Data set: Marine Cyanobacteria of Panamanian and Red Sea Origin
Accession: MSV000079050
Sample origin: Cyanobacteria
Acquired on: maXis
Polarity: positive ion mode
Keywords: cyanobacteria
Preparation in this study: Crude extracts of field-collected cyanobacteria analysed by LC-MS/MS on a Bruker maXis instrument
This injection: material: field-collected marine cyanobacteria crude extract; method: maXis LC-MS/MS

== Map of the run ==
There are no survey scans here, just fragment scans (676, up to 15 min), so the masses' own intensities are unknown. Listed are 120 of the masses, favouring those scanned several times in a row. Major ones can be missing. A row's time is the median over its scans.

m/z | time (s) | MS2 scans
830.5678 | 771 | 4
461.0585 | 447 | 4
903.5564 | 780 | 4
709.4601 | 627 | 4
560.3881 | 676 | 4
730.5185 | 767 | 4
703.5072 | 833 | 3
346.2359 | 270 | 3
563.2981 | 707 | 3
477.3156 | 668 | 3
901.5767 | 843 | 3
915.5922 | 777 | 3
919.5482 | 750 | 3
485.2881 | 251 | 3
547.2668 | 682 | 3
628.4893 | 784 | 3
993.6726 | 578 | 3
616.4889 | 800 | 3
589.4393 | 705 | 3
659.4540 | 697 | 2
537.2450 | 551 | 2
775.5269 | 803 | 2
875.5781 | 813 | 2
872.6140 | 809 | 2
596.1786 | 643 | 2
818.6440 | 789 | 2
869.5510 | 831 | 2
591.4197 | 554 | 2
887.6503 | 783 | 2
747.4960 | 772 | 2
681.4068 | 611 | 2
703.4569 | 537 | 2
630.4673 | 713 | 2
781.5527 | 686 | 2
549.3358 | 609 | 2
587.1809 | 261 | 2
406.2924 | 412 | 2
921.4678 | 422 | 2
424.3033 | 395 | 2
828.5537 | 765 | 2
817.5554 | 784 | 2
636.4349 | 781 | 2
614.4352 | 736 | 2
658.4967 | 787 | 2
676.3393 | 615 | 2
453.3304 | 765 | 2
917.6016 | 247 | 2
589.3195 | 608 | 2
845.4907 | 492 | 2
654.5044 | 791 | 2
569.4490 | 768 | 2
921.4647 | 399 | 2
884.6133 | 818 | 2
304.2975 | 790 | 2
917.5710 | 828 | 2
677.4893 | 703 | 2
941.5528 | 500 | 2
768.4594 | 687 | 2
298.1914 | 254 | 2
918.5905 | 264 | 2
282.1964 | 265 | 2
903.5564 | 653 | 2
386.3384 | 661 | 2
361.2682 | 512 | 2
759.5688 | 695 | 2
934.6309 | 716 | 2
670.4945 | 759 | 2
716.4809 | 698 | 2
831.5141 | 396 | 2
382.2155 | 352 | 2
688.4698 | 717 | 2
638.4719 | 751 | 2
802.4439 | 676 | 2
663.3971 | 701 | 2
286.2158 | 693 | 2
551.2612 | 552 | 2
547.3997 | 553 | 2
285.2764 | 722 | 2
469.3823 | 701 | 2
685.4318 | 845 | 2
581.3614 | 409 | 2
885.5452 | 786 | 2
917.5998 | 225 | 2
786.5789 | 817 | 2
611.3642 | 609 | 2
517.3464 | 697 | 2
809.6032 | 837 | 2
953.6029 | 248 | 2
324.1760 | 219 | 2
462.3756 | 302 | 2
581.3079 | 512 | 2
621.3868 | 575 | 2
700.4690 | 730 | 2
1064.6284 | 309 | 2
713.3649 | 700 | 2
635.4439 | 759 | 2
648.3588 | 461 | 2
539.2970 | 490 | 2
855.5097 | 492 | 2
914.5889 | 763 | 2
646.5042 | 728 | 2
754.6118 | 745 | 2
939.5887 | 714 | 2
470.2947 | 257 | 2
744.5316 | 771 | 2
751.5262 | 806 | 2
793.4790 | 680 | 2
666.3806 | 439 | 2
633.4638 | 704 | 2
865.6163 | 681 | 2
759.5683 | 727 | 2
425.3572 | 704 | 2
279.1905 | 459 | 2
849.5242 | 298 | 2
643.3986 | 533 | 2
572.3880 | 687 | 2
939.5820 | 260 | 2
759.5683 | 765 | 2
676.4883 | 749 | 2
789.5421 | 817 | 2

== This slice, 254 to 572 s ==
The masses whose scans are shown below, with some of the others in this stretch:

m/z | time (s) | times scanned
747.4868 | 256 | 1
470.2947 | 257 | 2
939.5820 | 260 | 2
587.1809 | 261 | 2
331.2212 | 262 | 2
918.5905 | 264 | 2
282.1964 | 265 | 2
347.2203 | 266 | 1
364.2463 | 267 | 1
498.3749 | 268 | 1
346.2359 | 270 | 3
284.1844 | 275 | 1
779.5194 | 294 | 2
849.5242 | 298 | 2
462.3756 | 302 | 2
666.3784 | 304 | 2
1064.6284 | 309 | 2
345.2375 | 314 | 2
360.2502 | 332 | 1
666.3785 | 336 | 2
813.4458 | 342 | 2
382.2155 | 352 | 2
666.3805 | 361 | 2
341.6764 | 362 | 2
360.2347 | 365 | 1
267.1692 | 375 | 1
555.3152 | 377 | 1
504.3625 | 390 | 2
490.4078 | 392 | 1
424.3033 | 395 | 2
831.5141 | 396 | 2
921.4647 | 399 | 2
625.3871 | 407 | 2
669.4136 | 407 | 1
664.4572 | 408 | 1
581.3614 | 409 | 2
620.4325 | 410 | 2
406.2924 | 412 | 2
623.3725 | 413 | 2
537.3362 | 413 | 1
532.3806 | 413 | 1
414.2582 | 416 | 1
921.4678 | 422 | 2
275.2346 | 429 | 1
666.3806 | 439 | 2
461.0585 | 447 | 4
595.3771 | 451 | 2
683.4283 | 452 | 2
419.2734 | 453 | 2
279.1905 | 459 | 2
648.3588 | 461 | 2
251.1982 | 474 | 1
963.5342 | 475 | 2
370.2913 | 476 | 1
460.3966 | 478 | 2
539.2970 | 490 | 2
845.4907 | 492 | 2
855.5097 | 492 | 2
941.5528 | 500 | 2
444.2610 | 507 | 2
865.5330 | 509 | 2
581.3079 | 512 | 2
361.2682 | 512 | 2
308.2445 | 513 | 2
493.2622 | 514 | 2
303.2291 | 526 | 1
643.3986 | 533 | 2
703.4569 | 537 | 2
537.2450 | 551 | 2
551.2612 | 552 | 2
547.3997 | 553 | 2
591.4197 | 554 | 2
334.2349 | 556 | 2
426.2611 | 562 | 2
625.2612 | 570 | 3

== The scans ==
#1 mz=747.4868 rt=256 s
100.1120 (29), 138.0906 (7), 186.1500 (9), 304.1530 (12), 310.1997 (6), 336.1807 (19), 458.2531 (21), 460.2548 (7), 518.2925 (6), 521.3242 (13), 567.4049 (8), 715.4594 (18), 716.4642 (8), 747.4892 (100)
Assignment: [M+H]+ of C40H66N4O9; a weak lead is Symplostatin 3, CCC(C)C(C(CC(=O)N1CCCC1C(OC)C(C)C(=O)OC(Cc1ccccc1)C(=O)O)OC)N(C)C(=O)C(NC(=O)C(C(C)C)N(C)C)C(C)C or something close to it.
Peak formulas, by exact mass:
- m/z 100.1120 C6H14N+
- m/z 138.0906 C8H12NO+
- m/z 186.1500 C10H20NO2+
- m/z 336.1807 C18H26NO5+
- m/z 460.2548 C22H38NO9+
- m/z 715.4594 C39H63N4O8+ (loss of CH4O)
- m/z 747.4892 C40H67N4O9+ (precursor)

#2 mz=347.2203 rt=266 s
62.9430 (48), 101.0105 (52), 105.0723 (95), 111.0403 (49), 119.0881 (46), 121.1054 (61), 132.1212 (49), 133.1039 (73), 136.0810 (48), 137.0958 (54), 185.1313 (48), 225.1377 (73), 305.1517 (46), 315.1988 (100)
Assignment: Ion formula probably C21H31O4+.

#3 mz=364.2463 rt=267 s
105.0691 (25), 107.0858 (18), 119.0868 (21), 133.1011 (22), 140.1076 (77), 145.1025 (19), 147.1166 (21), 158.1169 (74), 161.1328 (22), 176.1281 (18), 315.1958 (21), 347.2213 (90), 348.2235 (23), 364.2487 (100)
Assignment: Ion formula probably C21H34NO4+.
Peak formulas, by exact mass:
- m/z 105.0691 C8H9+
- m/z 107.0858 C8H11+
- m/z 119.0868 C9H11+
- m/z 133.1011 C10H13+
- m/z 140.1076 C8H14NO+
- m/z 145.1025 C11H13+
- m/z 147.1166 C11H15+
- m/z 158.1169 C8H16NO2+
- m/z 161.1328 C12H17+
- m/z 176.1281 C8H18NO3+
- m/z 315.1958 C20H27O3+
- m/z 347.2213 C21H31O4+ (loss of NH3)
- m/z 364.2487 C21H34NO4+ (precursor)

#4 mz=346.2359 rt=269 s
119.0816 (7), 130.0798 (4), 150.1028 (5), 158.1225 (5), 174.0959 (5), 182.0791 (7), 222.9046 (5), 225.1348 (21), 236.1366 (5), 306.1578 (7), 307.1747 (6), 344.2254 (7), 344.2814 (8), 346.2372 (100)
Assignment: Ion formula probably C21H32NO3+. Another ion of the same compound would help confirm this.

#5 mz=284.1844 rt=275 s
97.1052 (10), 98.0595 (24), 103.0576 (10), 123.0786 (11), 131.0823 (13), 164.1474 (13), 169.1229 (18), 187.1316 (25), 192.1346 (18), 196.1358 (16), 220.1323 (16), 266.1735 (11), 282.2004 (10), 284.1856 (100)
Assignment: Ion formula probably C15H26NO4+.

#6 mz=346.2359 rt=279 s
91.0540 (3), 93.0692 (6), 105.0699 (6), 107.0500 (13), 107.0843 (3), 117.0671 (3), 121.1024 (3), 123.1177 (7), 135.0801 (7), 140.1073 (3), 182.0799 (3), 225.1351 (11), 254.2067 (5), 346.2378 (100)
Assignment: Ion formula probably C21H32NO3+.
Structure candidates for C21H28O3 [M+NH4]+, most likely first:
- Pyrethrin I, C=CC=CCC1=C(C)C(OC(=O)C2C(C=C(C)C)C2(C)C)CC1=O (18%)
- other (82%)
Peak formulas, by exact mass:
- m/z 91.0540 C7H7+
- m/z 93.0692 C7H9+
- m/z 105.0699 C8H9+
- m/z 107.0500 C7H7O+
- m/z 107.0843 C8H11+
- m/z 121.1024 C9H13+
- m/z 123.1177 C9H15+
- m/z 135.0801 C9H11O+
- m/z 140.1073 C8H14NO+
- m/z 182.0799 C9H12NO3+
- m/z 346.2378 C21H32NO3+ (precursor)

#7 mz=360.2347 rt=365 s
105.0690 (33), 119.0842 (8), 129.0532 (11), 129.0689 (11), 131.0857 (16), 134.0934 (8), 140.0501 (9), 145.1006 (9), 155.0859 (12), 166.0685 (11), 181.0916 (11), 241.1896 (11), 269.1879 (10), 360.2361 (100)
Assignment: Ion formula probably C22H34NOS+. This scan alone may not settle the call.
Structure candidates for C22H33NOS [M+H]+, most likely first:
- Curacin D, C=CCC(CCC=CC=CCCC=CC1CSC(C2CC2C)=N1)OC (24%)
- C=CCC(CCC(C)=CC=CCCC=CC1CSC(C2CC2)=N1)OC (6%)
- CC(C)C1=C2C3=CC=C(CNSC4CC4)CC(O)C3CCC2(C)CC1 (3%)
- other (67%)
Peak formulas, by exact mass:
- m/z 105.0690 C8H9+
- m/z 119.0842 C9H11+
- m/z 129.0689 C10H9+
- m/z 131.0857 C10H11+
- m/z 140.0501 C10H6N+
- m/z 145.1006 C11H13+
- m/z 155.0859 C12H11+
- m/z 166.0685 C9H12NS+
- m/z 269.1879 C19H25O+ (loss of C3H9NS)
- m/z 360.2361 C22H34NOS+ (precursor)

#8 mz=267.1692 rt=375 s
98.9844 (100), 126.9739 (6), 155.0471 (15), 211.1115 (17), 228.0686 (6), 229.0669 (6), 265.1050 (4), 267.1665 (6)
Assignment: Tributyl phosphate, CCCCOP(=O)(OCCCC)OCCCC; C12H27O4P, [M+H]+. No standard was run.
Structure candidates for C12H27O4P [M+H]+, most likely first:
- Tributyl phosphate, CCCCOP(=O)(OCCCC)OCCCC (91%)
- other (9%)
Peak formulas, by exact mass:
- m/z 98.9844 H4O4P+
- m/z 155.0471 C4H12O4P+
- m/z 211.1115 C8H20O4P+ (*OP(=O)(OCCCC)OCCCC)

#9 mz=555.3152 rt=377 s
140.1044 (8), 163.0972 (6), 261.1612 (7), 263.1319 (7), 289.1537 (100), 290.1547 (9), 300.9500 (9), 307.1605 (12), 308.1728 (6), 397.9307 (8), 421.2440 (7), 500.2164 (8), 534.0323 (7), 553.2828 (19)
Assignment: Appears at about the same time as scan 8, and the two masses fit one molecule, C12H27O4P, as [M+H]+ there and [2M+Na]+ here. That would make the ion C24H54NaO8P2+.
Peak formulas, by exact mass:
- m/z 163.0972 C7H15O4+

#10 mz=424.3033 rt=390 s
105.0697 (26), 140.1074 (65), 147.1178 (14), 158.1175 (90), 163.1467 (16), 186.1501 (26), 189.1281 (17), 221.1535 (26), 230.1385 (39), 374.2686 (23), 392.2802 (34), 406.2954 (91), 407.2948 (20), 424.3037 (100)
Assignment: Ion formula probably C24H42NO5+.
Peak formulas, by exact mass:
- m/z 105.0697 C8H9+
- m/z 140.1074 C8H14NO+
- m/z 147.1178 C11H15+
- m/z 158.1175 C8H16NO2+
- m/z 163.1467 C12H19+
- m/z 186.1501 C10H20NO2+
- m/z 189.1281 C13H17O+
- m/z 221.1535 C14H21O2+
- m/z 230.1385 C11H20NO4+
- m/z 374.2686 C23H36NO3+
- m/z 392.2802 C23H38NO4+ (loss of CH4O)
- m/z 406.2954 C24H40NO4+ (loss of H2O)
- m/z 424.3037 C24H42NO5+ (precursor)

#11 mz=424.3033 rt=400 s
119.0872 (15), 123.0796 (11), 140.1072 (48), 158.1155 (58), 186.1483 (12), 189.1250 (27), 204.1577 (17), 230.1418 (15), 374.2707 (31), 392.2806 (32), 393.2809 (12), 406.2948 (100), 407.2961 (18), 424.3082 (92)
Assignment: Ion formula probably C24H42NO5+.
Peak formulas, by exact mass:
- m/z 119.0872 C9H11+
- m/z 123.0796 C8H11O+
- m/z 140.1072 C8H14NO+
- m/z 186.1483 C10H20NO2+
- m/z 204.1577 C10H22NO3+
- m/z 374.2707 C23H36NO3+
- m/z 392.2806 C23H38NO4+ (loss of CH4O)
- m/z 406.2948 C24H40NO4+ (loss of H2O)
- m/z 424.3082 C24H42NO5+ (precursor)

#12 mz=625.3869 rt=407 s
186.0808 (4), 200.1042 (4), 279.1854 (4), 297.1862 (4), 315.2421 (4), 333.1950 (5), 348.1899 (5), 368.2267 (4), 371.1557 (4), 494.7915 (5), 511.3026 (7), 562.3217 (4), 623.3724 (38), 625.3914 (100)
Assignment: Ion formula probably C32H58NaO10+. Another ion of the same compound would help confirm this.

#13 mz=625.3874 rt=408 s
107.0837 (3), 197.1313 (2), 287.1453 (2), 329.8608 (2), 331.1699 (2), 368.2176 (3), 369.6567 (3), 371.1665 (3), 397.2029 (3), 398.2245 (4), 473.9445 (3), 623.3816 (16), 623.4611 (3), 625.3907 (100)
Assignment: Ion formula probably C32H58NaO10+. Another ion of the same compound would help confirm this.

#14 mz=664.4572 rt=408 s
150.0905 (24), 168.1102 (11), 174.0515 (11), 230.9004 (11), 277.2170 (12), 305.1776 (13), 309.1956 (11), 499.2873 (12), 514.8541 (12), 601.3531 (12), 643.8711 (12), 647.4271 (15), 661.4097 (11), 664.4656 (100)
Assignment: Ion formula probably C34H66NO11+. This scan alone may not settle the call.
Peak formulas, by exact mass:
- m/z 150.0905 C9H12NO+
- m/z 277.2170 C18H29O2+
- m/z 664.4656 C34H66NO11+ (precursor)

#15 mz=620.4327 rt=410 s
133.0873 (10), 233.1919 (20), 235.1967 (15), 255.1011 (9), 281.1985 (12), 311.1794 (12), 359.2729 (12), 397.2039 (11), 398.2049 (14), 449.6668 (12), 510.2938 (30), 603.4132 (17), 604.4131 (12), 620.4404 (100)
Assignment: Ion formula C32H62NO10+; adduct and structure open. This scan alone may not settle the call.
Peak formulas, by exact mass:
- m/z 133.0873 C6H13O3+
- m/z 233.1919 C16H25O+
- m/z 255.1011 C16H15O3+
- m/z 311.1794 C24H23+
- m/z 397.2039 C17H33O10+
- m/z 398.2049 C16H32NO10+
- m/z 603.4132 C32H59O10+ (loss of NH3)
- m/z 620.4404 C32H62NO10+ (precursor)

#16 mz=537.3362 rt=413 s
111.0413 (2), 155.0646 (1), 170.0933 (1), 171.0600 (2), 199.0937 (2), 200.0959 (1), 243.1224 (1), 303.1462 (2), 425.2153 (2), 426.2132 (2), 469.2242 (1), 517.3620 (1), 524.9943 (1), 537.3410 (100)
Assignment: Ion formula probably C28H50NaO8+.

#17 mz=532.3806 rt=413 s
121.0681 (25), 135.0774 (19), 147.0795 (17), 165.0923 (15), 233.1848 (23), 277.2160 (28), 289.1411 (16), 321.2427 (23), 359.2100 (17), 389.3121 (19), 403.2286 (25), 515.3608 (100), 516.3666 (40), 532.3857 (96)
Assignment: [M+NH4]+ of C28H50O8; best candidate, uncertain: CC(C)(C)CC(C)(C)c1ccc(OCCOCCOCCOCCOCCOCCOCCO)cc1. This scan alone may not settle the call.
Structure candidates for C28H50O8 [M+NH4]+, most likely first:
- CC(C)(C)CC(C)(C)c1ccc(OCCOCCOCCOCCOCCOCCOCCO)cc1 (65%)
- CCCCCC(C)(C)c1ccc(OCCOCCOCCOCCOCCOCCOCCO)cc1 (3%)
- other (32%)
Peak formulas, by exact mass:
- m/z 147.0795 C10H11O+
- m/z 165.0923 C10H13O2+
- m/z 277.2160 C18H29O2+
- m/z 289.1411 C17H21O4+
- m/z 359.2100 C18H31O7+
- m/z 403.2286 C20H35O8+
- m/z 515.3608 C28H51O8+ (loss of NH3)
- m/z 532.3857 C28H54NO8+ (precursor)

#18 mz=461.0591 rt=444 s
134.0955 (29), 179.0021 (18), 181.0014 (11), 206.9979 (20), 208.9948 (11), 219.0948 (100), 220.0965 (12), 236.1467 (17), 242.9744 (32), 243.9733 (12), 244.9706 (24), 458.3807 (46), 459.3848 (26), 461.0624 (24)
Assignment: [M+H]+ of C20H23Cl3N2O2S, probably Barbamide, COC(=CC(=O)N(C)C(Cc1ccccc1)c1nccs1)CC(C)C(Cl)(Cl)Cl.
Structure candidates for C20H23Cl3N2O2S [M+H]+, most likely first:
- Barbamide, COC(=CC(=O)N(C)C(Cc1ccccc1)c1nccs1)CC(C)C(Cl)(Cl)Cl (70%)
- other (30%)
Peak formulas, by exact mass:
- m/z 134.0955 C9H12N+
- m/z 236.1467 C14H22NS+
- m/z 244.9706 C9H7Cl2N2S+
- m/z 461.0624 C20H24Cl3N2O2S+ (precursor)

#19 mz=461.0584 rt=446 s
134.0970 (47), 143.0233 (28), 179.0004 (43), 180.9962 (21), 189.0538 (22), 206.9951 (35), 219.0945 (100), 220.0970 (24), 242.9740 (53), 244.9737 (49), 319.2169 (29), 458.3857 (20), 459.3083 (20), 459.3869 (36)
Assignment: [M+H]+ of C20H23Cl3N2O2S, probably Barbamide, COC(=CC(=O)N(C)C(Cc1ccccc1)c1nccs1)CC(C)C(Cl)(Cl)Cl.
Structure candidates for C20H23Cl3N2O2S [M+H]+, most likely first:
- Barbamide, COC(=CC(=O)N(C)C(Cc1ccccc1)c1nccs1)CC(C)C(Cl)(Cl)Cl (71%)
- other (29%)
Peak formulas, by exact mass:
- m/z 134.0970 C9H12N+
- m/z 179.0004 C8H4ClN2O+

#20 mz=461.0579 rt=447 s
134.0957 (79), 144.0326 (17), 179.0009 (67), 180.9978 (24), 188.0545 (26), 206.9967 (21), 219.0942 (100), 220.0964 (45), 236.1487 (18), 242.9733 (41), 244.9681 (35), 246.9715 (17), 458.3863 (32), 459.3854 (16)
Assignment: [M+H]+ of C20H23Cl3N2O2S, probably Barbamide, COC(=CC(=O)N(C)C(Cc1ccccc1)c1nccs1)CC(C)C(Cl)(Cl)Cl.
Structure candidates for C20H23Cl3N2O2S [M+H]+, most likely first:
- Barbamide, COC(=CC(=O)N(C)C(Cc1ccccc1)c1nccs1)CC(C)C(Cl)(Cl)Cl (72%)
- other (28%)
Peak formulas, by exact mass:
- m/z 134.0957 C9H12N+
- m/z 188.0545 C11H10NS+ (*C(Cc1ccccc1)c1nccs1)
- m/z 236.1487 C14H22NS+

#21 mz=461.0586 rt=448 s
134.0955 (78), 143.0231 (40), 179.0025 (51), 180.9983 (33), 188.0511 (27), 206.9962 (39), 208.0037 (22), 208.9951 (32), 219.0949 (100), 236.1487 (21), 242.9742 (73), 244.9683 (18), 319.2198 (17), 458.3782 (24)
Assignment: [M+H]+ of C20H23Cl3N2O2S, probably Barbamide, COC(=CC(=O)N(C)C(Cc1ccccc1)c1nccs1)CC(C)C(Cl)(Cl)Cl.
Structure candidates for C20H23Cl3N2O2S [M+H]+, most likely first:
- Barbamide, COC(=CC(=O)N(C)C(Cc1ccccc1)c1nccs1)CC(C)C(Cl)(Cl)Cl (71%)
- other (29%)
Peak formulas, by exact mass:
- m/z 134.0955 C9H12N+
- m/z 236.1487 C14H22NS+

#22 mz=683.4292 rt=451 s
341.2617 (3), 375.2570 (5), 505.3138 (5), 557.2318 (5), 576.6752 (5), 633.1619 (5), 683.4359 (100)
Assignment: Ion formula probably C35H64NaO11+. Another ion of the same compound would help confirm this.

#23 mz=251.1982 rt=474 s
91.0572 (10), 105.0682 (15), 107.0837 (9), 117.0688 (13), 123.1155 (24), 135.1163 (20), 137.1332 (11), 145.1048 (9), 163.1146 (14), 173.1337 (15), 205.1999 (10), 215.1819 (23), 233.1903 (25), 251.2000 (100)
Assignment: Tentatively the lipid FA 16:3 (C16H26O2, [M+H]+).
Peak formulas, by exact mass:
- m/z 105.0682 C8H9+
- m/z 107.0837 C8H11+
- m/z 117.0688 C9H9+
- m/z 123.1155 C9H15+
- m/z 135.1163 C10H15+
- m/z 137.1332 C10H17+
- m/z 173.1337 C13H17+
- m/z 215.1819 C16H23+ (loss of 2 H2O)
- m/z 233.1903 C16H25O+ (loss of H2O)
- m/z 251.2000 C16H27O2+ (precursor)

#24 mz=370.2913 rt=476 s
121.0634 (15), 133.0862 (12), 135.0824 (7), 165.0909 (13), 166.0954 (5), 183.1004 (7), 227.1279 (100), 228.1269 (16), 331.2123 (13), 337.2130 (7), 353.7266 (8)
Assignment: [M+NH4]+ of C21H36O4; a weak lead is CCCCCCC(C)(C)c1ccc(OCCOCCOCCO)cc1 or something close to it.
Structure candidates for C21H36O4 [M+NH4]+, most likely first:
- CCCCCCC(C)(C)c1ccc(OCCOCCOCCO)cc1 (43%)
- 2-[2-[2-(4-nonylphenoxy)ethoxy]ethoxy]ethanol, CCCCCCCCCc1ccc(OCCOCCOCCO)cc1 (3%)
- other (54%)
Peak formulas, by exact mass:
- m/z 121.0634 C8H9O+
- m/z 135.0824 C9H11O+
- m/z 165.0909 C10H13O2+
- m/z 183.1004 C10H15O3+
- m/z 227.1279 C12H19O4+

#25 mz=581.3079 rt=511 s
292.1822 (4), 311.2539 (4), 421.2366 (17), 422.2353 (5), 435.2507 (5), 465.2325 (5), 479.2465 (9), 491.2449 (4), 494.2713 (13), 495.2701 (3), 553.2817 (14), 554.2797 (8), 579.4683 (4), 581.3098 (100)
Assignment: Ion C35H41N4O4+, likely [M+H]+ of C35H40N4O4; structure open.
Peak formulas, by exact mass:
- m/z 292.1822 C19H22N3+
- m/z 422.2353 C26H32NO4+
- m/z 479.2465 C30H31N4O2+
- m/z 491.2449 C31H31N4O2+ (loss of C4H10O2)
- m/z 494.2713 C33H36NO3+ (loss of C2H5N3O)
- m/z 553.2817 C33H37N4O4+ (loss of C2H4)
- m/z 581.3098 C35H41N4O4+ (precursor)

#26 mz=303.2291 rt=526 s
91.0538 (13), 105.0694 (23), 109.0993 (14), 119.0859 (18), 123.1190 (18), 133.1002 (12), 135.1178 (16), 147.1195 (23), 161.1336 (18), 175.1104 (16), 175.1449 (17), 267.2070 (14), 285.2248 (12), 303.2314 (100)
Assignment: Ion formula C20H31O2+; adduct and structure open.
Peak formulas, by exact mass:
- m/z 91.0538 C7H7+
- m/z 105.0694 C8H9+
- m/z 119.0859 C9H11+
- m/z 133.1002 C10H13+
- m/z 135.1178 C10H15+
- m/z 161.1336 C12H17+
- m/z 175.1104 C12H15O+
- m/z 285.2248 C20H29O+ (loss of H2O)
- m/z 303.2314 C20H31O2+ (precursor)

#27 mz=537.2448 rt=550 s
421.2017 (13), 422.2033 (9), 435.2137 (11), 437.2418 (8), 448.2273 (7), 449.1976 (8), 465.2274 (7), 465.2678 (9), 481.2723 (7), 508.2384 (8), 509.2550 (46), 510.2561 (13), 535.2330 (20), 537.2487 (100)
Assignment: Ion formula probably C32H33N4O4+. This scan alone may not settle the call.
Peak formulas, by exact mass:
- m/z 421.2017 C27H25N4O+
- m/z 422.2033 C24H28N3O4+
- m/z 449.1976 C28H25N4O2+ (loss of C4H8O2)
- m/z 465.2274 C29H29N4O2+ (loss of C3H4O2)
- m/z 465.2678 C30H33N4O+ (loss of C2O3)
- m/z 509.2550 C31H33N4O3+ (loss of CO)
- m/z 537.2487 C32H33N4O4+ (precursor)

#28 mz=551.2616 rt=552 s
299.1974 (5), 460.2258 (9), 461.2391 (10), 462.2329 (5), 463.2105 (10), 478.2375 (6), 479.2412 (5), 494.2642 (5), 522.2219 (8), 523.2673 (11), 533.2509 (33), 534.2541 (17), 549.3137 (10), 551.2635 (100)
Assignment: Ion formula probably C33H35N4O4+.
Peak formulas, by exact mass:
- m/z 463.2105 C29H27N4O2+ (loss of C4H8O2)
- m/z 478.2375 C32H32NO3+ (loss of CH3N3O)
- m/z 479.2412 C30H31N4O2+ (loss of C3H4O2)
- m/z 523.2673 C32H35N4O3+ (loss of CO)
- m/z 533.2509 C33H33N4O3+ (loss of H2O)
- m/z 551.2635 C33H35N4O4+ (precursor)

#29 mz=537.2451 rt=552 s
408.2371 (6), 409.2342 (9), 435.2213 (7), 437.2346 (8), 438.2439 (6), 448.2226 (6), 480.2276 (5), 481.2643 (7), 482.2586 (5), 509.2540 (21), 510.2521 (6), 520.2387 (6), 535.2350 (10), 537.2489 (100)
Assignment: Ion formula probably C32H33N4O4+. This scan alone may not settle the call.
Peak formulas, by exact mass:
- m/z 408.2371 C29H30NO+
- m/z 435.2213 C28H27N4O+
- m/z 437.2346 C28H29N4O+
- m/z 438.2439 C30H32NO2+ (loss of C2HN3O2)
- m/z 480.2276 C30H30N3O3+ (loss of C2H3NO)
- m/z 481.2643 C30H33N4O2+ (loss of C2O2)
- m/z 509.2540 C31H33N4O3+ (loss of CO)
- m/z 537.2489 C32H33N4O4+ (precursor)

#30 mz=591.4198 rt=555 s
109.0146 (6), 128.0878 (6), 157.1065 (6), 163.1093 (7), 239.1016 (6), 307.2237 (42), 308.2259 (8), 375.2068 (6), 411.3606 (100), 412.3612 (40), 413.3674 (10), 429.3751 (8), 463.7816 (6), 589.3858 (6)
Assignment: Ion C35H59O7+, likely [M+H]+ of C35H58O7; structure open. This scan alone may not settle the call.
Structure candidates for C35H58O7 [M+H]+, most likely first:
- CCC(CCC(C)C1CCC2C3C(=O)C=C4CC(OC5OC(CO)C(O)C(O)C5O)CCC4(C)C3CCC12C)C(C)C (43%)
- other (57%)
Peak formulas, by exact mass:
- m/z 109.0146 C2H5O5+
- m/z 307.2237 C19H31O3+
- m/z 411.3606 C29H47O+
- m/z 429.3751 C29H49O2+

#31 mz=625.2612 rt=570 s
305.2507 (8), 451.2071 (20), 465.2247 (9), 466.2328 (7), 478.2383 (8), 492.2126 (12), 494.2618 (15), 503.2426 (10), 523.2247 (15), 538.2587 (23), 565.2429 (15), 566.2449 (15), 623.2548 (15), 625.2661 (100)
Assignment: Ion formula probably C32H42NaO11+. This scan alone may not settle the call.
Peak formulas, by exact mass:
- m/z 305.2507 C20H33O2+
- m/z 523.2247 C28H36NaO8+
- m/z 625.2661 C32H42NaO11+ (precursor)

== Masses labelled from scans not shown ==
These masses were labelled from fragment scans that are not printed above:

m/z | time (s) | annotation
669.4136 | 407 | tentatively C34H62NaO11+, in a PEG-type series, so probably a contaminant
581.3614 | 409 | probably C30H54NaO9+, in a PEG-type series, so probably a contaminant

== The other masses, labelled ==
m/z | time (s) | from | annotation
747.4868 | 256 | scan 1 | tentatively Symplostatin 3 or an isomer, C40H66N4O9 [M+H]+
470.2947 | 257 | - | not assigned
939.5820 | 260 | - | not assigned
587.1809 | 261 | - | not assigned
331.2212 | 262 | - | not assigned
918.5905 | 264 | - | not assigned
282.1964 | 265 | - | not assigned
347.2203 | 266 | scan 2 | tentatively C21H31O4+
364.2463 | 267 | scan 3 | tentatively C21H34NO4+
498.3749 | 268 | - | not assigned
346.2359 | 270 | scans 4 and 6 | tentatively C21H32NO3+
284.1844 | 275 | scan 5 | tentatively C15H26NO4+
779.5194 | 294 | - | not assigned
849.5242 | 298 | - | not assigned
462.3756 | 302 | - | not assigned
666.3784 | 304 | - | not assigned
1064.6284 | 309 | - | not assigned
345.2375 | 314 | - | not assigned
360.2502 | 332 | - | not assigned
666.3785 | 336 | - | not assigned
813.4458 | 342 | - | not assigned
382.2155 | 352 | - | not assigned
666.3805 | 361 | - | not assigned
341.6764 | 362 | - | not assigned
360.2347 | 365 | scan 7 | tentatively C22H34NOS+
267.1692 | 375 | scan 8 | Tributyl phosphate, C12H27O4P [M+H]+, usually a lab contaminant
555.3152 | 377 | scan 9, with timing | probably [2M+Na]+ of the molecule that gives 267.1692 (Tributyl phosphate), usually a lab contaminant
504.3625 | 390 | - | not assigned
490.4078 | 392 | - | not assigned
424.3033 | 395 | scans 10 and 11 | tentatively C24H42NO5+
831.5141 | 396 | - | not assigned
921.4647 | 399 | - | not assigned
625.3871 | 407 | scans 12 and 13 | tentatively C32H58NaO10+, in a PEG-type series, so probably a contaminant
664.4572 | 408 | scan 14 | tentatively C34H66NO11+
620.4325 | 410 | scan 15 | probably C32H62NO10+
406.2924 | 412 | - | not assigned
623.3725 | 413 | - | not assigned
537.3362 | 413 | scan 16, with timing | probably [M+Na]+ of the molecule that gives 532.3806 (C28H50O8), usually a lab contaminant
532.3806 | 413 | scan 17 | tentatively CC(C)(C)CC(C)(C)c1ccc(OCCOCCOCCOCCOCCOCCOCCO)cc1, C28H50O8 [M+NH4]+, usually a lab contaminant
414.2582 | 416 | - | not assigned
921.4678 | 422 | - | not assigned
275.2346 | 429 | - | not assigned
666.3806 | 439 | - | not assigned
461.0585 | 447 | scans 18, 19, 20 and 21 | likely Barbamide, C20H23Cl3N2O2S [M+H]+
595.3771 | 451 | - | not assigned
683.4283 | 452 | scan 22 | tentatively C35H64NaO11+
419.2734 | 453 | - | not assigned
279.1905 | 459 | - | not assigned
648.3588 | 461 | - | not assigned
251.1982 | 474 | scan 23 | tentatively FA 16:3, C16H26O2 [M+H]+
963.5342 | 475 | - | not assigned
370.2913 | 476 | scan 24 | tentatively CCCCCCC(C)(C)c1ccc(OCCOCCOCCO)cc1 or an isomer, C21H36O4 [M+NH4]+, usually a lab contaminant
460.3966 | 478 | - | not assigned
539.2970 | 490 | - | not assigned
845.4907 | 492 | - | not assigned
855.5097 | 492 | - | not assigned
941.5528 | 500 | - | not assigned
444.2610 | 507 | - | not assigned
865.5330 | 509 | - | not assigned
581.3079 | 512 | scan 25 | probably C35H40N4O4 [M+H]+
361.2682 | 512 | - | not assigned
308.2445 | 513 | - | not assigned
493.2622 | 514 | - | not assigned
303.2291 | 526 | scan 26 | C20H31O2+
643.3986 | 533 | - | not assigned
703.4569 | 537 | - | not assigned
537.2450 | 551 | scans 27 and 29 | tentatively C32H33N4O4+
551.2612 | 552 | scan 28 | tentatively C33H35N4O4+
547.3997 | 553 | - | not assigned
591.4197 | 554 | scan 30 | probably C35H58O7 [M+H]+
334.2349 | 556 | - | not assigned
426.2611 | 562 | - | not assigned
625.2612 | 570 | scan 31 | tentatively C32H42NaO11+

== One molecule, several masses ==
- At 375 s, 2 masses probably come from one molecule, Tributyl phosphate (C12H27O4P), usually a lab contaminant: 267.1692 [M+H]+ and 555.3152 [2M+Na]+.
- At 413 s, 2 masses probably come from one molecule, tentatively CC(C)(C)CC(C)(C)c1ccc(OCCOCCOCCOCCOCCOCCOCCO)cc1 (C28H50O8), usually a lab contaminant: 532.3806 [M+NH4]+ and 537.3362 [M+Na]+.